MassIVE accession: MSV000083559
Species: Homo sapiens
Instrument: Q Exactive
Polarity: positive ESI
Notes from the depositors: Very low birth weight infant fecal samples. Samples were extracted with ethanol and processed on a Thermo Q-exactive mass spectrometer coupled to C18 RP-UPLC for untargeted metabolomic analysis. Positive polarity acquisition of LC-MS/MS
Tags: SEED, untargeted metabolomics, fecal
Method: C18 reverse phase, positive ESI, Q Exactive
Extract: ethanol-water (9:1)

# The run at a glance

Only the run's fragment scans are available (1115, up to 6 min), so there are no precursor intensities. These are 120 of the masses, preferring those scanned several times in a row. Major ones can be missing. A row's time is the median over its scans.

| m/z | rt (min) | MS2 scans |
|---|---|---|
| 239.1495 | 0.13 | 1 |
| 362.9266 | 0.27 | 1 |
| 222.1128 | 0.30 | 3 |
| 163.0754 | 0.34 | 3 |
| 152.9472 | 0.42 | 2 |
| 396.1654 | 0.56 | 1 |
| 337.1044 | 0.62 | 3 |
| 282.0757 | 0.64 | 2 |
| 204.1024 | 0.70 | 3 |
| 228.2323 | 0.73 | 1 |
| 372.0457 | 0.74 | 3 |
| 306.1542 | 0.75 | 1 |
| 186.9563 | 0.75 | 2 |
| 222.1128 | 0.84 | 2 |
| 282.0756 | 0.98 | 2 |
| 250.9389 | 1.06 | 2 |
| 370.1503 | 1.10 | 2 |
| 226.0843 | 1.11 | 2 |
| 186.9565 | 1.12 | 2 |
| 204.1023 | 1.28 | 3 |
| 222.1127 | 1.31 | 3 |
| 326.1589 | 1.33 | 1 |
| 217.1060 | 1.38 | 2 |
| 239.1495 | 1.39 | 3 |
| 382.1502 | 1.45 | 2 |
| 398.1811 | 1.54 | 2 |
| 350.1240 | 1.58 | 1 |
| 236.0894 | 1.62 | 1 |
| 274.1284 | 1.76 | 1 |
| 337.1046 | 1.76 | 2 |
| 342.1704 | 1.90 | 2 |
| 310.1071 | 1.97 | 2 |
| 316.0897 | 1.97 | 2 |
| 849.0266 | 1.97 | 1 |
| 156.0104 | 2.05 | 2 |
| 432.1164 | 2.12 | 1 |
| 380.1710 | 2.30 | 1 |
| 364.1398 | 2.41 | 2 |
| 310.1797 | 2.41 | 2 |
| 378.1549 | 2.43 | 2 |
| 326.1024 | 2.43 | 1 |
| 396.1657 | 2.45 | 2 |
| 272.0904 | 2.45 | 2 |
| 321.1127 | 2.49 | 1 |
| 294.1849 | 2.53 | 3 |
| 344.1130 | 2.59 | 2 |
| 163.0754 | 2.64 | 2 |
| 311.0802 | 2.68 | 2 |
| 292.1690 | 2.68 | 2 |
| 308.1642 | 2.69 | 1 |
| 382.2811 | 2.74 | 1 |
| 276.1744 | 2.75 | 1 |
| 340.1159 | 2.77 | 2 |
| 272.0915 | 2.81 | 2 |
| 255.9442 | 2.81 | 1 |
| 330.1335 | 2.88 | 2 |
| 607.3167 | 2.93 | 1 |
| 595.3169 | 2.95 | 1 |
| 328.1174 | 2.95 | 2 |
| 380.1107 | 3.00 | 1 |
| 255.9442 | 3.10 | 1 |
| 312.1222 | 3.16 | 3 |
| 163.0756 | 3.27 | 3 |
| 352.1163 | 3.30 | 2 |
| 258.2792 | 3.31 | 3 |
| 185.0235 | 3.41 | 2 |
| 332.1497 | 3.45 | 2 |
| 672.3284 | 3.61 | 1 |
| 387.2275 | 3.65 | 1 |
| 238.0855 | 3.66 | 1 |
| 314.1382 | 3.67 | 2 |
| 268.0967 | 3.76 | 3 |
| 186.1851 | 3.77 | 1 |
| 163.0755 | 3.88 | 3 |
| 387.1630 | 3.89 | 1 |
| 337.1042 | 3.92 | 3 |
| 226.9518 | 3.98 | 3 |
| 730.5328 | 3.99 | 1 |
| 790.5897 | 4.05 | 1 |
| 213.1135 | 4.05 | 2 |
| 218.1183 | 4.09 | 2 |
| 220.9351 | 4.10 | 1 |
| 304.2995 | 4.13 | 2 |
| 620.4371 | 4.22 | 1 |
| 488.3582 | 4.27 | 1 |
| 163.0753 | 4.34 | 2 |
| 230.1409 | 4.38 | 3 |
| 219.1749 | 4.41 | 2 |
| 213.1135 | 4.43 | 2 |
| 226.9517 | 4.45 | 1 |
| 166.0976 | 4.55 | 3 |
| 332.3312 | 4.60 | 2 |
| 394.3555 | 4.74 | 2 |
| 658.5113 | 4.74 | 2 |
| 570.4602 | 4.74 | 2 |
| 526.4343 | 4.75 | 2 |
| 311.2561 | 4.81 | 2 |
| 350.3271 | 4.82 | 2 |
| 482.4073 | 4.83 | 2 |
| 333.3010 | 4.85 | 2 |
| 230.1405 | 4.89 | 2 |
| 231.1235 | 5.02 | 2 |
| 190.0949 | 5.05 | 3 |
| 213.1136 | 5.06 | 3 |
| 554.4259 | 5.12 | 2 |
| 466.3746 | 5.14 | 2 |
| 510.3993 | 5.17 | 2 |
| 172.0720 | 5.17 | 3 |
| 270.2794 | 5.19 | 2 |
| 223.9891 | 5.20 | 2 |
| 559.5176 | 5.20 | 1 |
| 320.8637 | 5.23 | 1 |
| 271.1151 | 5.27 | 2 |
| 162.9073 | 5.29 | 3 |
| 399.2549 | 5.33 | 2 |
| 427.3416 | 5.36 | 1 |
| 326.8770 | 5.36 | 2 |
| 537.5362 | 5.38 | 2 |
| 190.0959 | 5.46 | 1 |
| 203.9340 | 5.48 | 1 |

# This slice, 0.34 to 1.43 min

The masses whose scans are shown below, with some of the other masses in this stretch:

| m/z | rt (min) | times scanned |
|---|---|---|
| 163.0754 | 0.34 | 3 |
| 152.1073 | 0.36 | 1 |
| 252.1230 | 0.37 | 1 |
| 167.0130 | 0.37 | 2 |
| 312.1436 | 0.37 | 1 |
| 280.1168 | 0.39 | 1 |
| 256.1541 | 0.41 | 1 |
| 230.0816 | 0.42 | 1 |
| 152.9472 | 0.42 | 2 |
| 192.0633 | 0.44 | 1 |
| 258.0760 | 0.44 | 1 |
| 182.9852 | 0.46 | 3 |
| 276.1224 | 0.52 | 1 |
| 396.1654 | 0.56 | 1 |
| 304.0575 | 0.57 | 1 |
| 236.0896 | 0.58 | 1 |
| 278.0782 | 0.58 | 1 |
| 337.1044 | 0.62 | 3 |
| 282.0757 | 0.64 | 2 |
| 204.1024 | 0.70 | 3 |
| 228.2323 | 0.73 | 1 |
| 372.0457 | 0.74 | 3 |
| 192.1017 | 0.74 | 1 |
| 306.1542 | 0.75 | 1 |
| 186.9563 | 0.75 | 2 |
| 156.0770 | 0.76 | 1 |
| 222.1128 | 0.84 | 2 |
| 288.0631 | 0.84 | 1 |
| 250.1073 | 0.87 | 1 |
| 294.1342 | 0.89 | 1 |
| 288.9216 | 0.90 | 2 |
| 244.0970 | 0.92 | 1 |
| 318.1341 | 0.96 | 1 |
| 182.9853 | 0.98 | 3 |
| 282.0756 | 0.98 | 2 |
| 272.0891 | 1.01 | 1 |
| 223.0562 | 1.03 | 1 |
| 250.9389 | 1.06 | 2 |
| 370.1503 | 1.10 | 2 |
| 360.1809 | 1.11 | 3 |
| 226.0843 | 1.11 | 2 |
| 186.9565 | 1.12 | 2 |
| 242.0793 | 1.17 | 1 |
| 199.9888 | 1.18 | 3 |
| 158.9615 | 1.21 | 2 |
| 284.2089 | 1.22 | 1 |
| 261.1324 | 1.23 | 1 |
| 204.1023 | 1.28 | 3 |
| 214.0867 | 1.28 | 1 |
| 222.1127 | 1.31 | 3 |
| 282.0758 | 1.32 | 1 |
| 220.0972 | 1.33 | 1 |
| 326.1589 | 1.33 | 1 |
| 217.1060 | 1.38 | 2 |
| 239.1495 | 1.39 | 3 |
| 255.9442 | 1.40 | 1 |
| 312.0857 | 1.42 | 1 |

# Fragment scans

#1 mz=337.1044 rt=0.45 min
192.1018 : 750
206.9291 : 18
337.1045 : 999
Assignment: Ion formula C18H18NaO5+; adduct and structure open. This ion alone may not settle the call.

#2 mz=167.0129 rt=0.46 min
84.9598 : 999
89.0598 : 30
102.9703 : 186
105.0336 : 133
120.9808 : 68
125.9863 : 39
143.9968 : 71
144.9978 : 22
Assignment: Likely inorganic or metal-containing ion.

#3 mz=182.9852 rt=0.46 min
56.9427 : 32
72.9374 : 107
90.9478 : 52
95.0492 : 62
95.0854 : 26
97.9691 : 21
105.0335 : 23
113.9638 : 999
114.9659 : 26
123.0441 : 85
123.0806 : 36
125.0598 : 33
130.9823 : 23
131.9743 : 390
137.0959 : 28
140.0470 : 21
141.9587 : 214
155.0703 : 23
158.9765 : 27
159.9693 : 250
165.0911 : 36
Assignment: Likely inorganic or metal-containing ion.

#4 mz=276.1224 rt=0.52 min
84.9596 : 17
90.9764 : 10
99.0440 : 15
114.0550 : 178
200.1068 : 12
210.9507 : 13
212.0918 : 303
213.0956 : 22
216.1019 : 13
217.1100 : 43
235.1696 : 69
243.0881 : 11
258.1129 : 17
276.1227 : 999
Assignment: Formula C15H17NO4 ([M+H]+), rings plus double bonds: 8. No structure assigned.
Peak assignments: 99.0440 C5H7O2+; 114.0550 C5H8NO2+; 200.1068 C13H14NO+; 212.0918 C10H14NO4+; 216.1019 C13H14NO2+; 217.1100 C13H15NO2+•; 258.1129 C15H16NO3+; 276.1227 C15H18NO4+ precursor

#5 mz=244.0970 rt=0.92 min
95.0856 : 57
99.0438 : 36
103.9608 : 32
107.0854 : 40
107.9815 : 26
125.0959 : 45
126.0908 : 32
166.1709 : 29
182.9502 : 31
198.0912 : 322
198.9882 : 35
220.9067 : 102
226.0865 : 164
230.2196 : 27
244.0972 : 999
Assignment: Ion C14H14NO3+, likely [M+H]+ of C14H13NO3; structure open.
Peak assignments: 99.0438 C5H7O2+; 107.0854 C8H11+; 198.0912 C13H12NO+; 226.0865 C14H12NO2+; 244.0972 C14H14NO3+ precursor

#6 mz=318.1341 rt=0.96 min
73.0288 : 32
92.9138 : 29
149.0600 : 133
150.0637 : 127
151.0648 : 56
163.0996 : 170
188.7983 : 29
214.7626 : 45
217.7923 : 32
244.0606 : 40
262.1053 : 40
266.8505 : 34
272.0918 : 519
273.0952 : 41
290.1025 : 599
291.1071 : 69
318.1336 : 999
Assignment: Ion C17H20NO5+, likely [M+H]+ of C17H19NO5; structure open. This scan alone may not settle the call.
Peak assignments: 73.0288 C3H5O2+; 149.0600 C9H9O2+; 163.0996 C10H13NO+•; 244.0606 C13H10NO4+; 272.0918 C15H14NO4+; 290.1025 C15H16NO5+; 318.1336 C17H20NO5+ precursor

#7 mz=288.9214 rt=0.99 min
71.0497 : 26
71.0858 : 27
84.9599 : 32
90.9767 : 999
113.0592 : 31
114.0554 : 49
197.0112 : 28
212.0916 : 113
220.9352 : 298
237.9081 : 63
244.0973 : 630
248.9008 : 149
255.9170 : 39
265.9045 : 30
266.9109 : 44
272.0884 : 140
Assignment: Likely inorganic or metal-containing ion. This scan alone may not settle the call.

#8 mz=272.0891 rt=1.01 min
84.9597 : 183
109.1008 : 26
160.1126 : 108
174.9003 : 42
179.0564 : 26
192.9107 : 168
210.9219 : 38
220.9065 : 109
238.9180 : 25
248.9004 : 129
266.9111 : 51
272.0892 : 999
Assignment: Likely inorganic or metal-containing ion.

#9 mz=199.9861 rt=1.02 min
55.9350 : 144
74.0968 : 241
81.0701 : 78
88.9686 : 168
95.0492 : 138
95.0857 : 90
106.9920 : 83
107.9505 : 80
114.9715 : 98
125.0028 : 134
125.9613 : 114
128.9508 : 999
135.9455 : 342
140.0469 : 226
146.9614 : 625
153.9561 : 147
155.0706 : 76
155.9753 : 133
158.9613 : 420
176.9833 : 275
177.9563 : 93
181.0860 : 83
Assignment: Likely inorganic or metal-containing ion.

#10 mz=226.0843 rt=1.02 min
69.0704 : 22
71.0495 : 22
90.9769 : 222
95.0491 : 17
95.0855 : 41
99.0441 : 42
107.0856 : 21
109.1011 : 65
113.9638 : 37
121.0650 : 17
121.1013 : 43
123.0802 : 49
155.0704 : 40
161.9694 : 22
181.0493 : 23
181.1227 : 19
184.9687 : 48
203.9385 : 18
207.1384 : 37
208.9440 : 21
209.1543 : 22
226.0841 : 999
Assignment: Tentative composition C12H13NNaO2+. This ion alone may not settle the call.

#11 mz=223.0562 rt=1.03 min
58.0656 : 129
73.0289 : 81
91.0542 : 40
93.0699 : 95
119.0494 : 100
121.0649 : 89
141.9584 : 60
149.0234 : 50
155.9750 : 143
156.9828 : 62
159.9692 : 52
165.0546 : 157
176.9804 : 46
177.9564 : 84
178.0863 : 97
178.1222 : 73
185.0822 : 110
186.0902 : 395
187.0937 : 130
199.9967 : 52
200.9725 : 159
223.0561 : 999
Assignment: By mass alone: 93.0699 C7H9+, 91.0542 C7H7+, 73.0289 C3H5O2+. Formula: undetermined. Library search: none.

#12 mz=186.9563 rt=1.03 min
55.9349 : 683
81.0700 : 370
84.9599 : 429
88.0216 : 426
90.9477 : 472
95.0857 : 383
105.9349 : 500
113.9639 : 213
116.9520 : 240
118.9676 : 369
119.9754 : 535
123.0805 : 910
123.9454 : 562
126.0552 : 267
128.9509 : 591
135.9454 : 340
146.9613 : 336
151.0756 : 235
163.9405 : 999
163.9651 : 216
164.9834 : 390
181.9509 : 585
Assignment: Likely inorganic or metal-containing ion.

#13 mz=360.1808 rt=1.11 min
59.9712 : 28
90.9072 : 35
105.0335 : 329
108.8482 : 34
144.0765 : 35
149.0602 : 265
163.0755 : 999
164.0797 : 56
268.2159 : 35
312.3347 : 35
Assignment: Tentatively Di(propylene glycol) dibenzoate, CC(COCC(C)OC(=O)c1ccccc1)OC(=O)c1ccccc1 (C20H22O5, [M+NH4]+).
Peak assignments: 105.0335 C7H5O+; 149.0602 C9H9O2+; 163.0755 C10H11O2+
Possible structures for C20H22O5 [M+NH4]+ (probability): Di(propylene glycol) dibenzoate, CC(COCC(C)OC(=O)c1ccccc1)OC(=O)c1ccccc1 0.61; 2-(2-benzoyloxypropoxy)propyl benzoate, CC(COC(=O)c1ccccc1)OCC(C)OC(=O)c1ccccc1 0.14; 2-(1-benzoyloxypropan-2-yloxy)propyl benzoate, CC(COC(=O)c1ccccc1)OC(C)COC(=O)c1ccccc1 0.06; 3-(3-benzoyloxypropoxy)propyl benzoate, O=C(OCCCOCCCOC(=O)c1ccccc1)c1ccccc1 0.04; other 0.15

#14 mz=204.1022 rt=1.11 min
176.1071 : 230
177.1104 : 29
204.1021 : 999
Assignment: Tentative composition C12H14NO2+.
Peak assignments: 176.1071 C11H14NO+; 204.1021 C12H14NO2+ precursor

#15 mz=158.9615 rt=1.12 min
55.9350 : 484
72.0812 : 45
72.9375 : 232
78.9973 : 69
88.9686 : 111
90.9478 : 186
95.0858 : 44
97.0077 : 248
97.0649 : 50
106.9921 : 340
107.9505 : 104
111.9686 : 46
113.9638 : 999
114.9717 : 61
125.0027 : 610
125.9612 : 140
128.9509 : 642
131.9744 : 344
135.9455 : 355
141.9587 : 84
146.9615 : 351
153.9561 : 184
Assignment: Likely salt cluster ion.

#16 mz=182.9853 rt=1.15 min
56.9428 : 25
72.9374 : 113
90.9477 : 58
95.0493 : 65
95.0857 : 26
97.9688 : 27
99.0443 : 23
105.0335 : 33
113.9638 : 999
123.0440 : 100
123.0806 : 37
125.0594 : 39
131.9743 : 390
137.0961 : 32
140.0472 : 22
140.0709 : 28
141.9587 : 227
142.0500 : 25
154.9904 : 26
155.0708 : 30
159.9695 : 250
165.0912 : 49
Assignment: Likely inorganic or metal-containing ion.

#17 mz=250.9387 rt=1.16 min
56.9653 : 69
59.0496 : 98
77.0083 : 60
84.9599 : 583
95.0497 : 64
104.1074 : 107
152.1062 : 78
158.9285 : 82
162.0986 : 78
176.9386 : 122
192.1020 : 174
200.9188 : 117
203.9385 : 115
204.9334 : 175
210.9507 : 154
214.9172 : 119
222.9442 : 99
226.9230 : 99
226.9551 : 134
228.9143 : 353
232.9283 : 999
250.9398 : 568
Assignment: Likely inorganic or metal-containing ion.

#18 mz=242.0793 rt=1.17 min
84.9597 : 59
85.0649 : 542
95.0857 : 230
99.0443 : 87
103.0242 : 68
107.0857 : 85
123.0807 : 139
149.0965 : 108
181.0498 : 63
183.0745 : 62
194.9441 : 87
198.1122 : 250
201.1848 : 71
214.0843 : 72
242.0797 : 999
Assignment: Mass differences fit CO to 214.0843. By mass alone: 107.0857 C8H11+, 95.0857 C7H11+. Formula: undetermined. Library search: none.

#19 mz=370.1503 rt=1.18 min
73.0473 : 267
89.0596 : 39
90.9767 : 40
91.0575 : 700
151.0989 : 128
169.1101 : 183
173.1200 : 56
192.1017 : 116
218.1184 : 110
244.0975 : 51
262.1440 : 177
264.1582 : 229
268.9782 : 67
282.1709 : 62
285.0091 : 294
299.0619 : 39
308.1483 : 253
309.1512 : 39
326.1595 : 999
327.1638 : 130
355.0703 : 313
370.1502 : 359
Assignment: Tentative composition C17H24NO8+. The call may need more than this one scan.
Peak assignments: 151.0989 C9H13NO+•; 192.1017 C11H14NO2+; 218.1184 C13H16NO2+; 244.0975 C14H14NO3+; 262.1440 C15H20NO3+; 264.1582 C15H22NO3+; 282.1709 C15H24NO4+; 308.1483 C16H22NO5+; 326.1595 C16H24NO6+; 370.1502 C17H24NO8+ precursor

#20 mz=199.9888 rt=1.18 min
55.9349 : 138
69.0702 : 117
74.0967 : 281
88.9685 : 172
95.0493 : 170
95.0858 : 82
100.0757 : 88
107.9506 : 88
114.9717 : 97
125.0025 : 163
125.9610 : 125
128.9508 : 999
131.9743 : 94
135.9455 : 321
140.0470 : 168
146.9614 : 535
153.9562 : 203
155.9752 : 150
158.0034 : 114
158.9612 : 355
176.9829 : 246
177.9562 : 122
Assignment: Likely inorganic or metal-containing ion.

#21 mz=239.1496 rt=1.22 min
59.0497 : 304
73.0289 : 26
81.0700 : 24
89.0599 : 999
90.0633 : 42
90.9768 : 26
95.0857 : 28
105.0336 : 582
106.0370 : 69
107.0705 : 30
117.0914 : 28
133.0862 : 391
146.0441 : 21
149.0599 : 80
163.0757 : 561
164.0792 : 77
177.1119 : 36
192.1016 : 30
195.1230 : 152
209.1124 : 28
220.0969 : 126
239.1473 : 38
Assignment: Tentatively pentaethylene glycol, OCCOCCOCCOCCOCCO (C10H22O6, [M+H]+).
Peak assignments: 59.0497 C3H7O+; 89.0599 C4H9O2+; 105.0336 C7H5O+; 133.0862 C6H13O3+; 195.1230 C8H19O5+; 239.1473 C10H23O6+ precursor
Possible structures for C10H22O6 [M+H]+ (probability): pentaethylene glycol, OCCOCCOCCOCCOCCO 0.53; other 0.47

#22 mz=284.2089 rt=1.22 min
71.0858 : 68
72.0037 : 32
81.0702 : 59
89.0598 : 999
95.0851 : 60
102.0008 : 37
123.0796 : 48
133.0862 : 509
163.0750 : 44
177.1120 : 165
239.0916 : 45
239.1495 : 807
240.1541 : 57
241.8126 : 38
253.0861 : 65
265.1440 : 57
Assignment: Tentatively 3,6,9,12,15-Pentaoxaheptadecan-1-ol, CCOCCOCCOCCOCCOCCO (C12H26O6, [M+NH4]+).
Peak assignments: 71.0858 C5H11+; 81.0702 C6H9+; 89.0598 C4H9O2+; 95.0851 C7H11+; 123.0796 C8H11O+; 133.0862 C6H13O3+; 239.1495 C10H23O6+
Possible structures for C12H26O6 [M+NH4]+ (probability): 3,6,9,12,15-Pentaoxaheptadecan-1-ol, CCOCCOCCOCCOCCOCCO 0.53; other 0.47

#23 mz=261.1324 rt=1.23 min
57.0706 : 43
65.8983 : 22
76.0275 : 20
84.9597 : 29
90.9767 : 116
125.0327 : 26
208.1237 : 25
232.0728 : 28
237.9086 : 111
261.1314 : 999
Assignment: Ion formula C10H22NaO6+; adduct and structure open. This ion alone may not settle the call.

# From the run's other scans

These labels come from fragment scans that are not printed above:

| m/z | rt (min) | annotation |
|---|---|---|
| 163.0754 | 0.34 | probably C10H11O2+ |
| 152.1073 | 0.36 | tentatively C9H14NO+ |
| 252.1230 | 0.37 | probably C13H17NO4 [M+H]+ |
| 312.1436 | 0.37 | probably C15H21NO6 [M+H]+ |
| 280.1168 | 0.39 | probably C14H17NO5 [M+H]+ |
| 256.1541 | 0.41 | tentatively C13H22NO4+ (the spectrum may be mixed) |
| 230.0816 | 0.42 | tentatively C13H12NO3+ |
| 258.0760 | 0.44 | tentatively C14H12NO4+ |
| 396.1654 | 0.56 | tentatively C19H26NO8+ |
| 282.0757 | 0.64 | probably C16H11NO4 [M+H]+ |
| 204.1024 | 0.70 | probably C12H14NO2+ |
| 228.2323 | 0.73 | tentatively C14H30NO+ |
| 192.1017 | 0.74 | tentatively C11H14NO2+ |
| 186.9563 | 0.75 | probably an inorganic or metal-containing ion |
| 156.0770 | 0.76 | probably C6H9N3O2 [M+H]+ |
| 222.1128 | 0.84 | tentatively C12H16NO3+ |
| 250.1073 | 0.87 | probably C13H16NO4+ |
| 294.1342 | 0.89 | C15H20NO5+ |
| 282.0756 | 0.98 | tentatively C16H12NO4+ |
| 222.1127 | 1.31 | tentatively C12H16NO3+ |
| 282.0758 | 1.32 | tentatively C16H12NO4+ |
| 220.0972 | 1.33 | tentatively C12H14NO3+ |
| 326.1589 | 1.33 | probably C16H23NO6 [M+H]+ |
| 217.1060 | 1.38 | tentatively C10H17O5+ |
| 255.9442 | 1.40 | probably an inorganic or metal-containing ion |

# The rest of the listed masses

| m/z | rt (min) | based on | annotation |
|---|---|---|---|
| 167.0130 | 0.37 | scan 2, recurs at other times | probably an inorganic or metal-containing ion (perhaps background, or a peak's tail) |
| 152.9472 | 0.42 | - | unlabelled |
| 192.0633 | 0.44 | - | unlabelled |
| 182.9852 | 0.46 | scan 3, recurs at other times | probably an inorganic or metal-containing ion (perhaps background, or a peak's tail) |
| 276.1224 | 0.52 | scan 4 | probably C15H17NO4 [M+H]+ |
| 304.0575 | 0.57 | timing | probably [M+Na]+ of the molecule that gives 282.0757 (C16H11NO4) |
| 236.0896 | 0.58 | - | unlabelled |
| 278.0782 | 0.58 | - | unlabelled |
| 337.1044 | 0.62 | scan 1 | probably C18H18NaO5+ |
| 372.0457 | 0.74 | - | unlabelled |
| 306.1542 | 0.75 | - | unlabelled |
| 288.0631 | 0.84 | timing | probably [M+2Na-H]+ of the molecule that gives 244.0970 (C14H13NO3) |
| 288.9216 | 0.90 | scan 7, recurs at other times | probably an inorganic or metal-containing ion (perhaps background, or a peak's tail) |
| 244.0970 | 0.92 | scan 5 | probably C14H13NO3 [M+H]+ |
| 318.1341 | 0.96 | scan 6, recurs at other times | probably C17H19NO5 [M+H]+ (perhaps background, or a peak's tail) |
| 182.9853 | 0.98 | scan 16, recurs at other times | probably an inorganic or metal-containing ion (perhaps background, or a peak's tail) |
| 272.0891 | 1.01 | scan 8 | probably an inorganic or metal-containing ion |
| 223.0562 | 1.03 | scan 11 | unlabelled |
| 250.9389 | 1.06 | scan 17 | probably an inorganic or metal-containing ion |
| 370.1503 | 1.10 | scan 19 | tentatively C17H24NO8+ |
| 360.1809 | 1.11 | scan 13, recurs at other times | tentatively Di(propylene glycol) dibenzoate, C20H22O5 [M+NH4]+, usually a lab contaminant (perhaps background, or a peak's tail) |
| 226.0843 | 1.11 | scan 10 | tentatively C12H13NNaO2+ |
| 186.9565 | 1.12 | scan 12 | probably an inorganic or metal-containing ion |
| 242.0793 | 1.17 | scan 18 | unlabelled |
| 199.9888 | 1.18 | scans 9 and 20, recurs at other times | probably an inorganic or metal-containing ion (perhaps background, or a peak's tail) |
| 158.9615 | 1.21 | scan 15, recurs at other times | probably a salt cluster ion (perhaps background, or a peak's tail) |
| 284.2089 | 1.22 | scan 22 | tentatively 3,6,9,12,15-Pentaoxaheptadecan-1-ol, C12H26O6 [M+NH4]+, usually a lab contaminant |
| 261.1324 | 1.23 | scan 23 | probably C10H22NaO6+ |
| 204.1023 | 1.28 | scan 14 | tentatively C12H14NO2+ |
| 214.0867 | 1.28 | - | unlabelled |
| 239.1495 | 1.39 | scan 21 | tentatively pentaethylene glycol, C10H22O6 [M+H]+, usually a lab contaminant |
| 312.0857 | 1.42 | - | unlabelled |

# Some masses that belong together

- At 0.64 min, 2 masses probably come from one molecule, C16H11NO4: 282.0757 [M+H]+ and 304.0575 [M+Na]+.
- At 0.92 min, 2 masses probably come from one molecule, C14H13NO3: 244.0970 [M+H]+ and 288.0631 [M+2Na-H]+.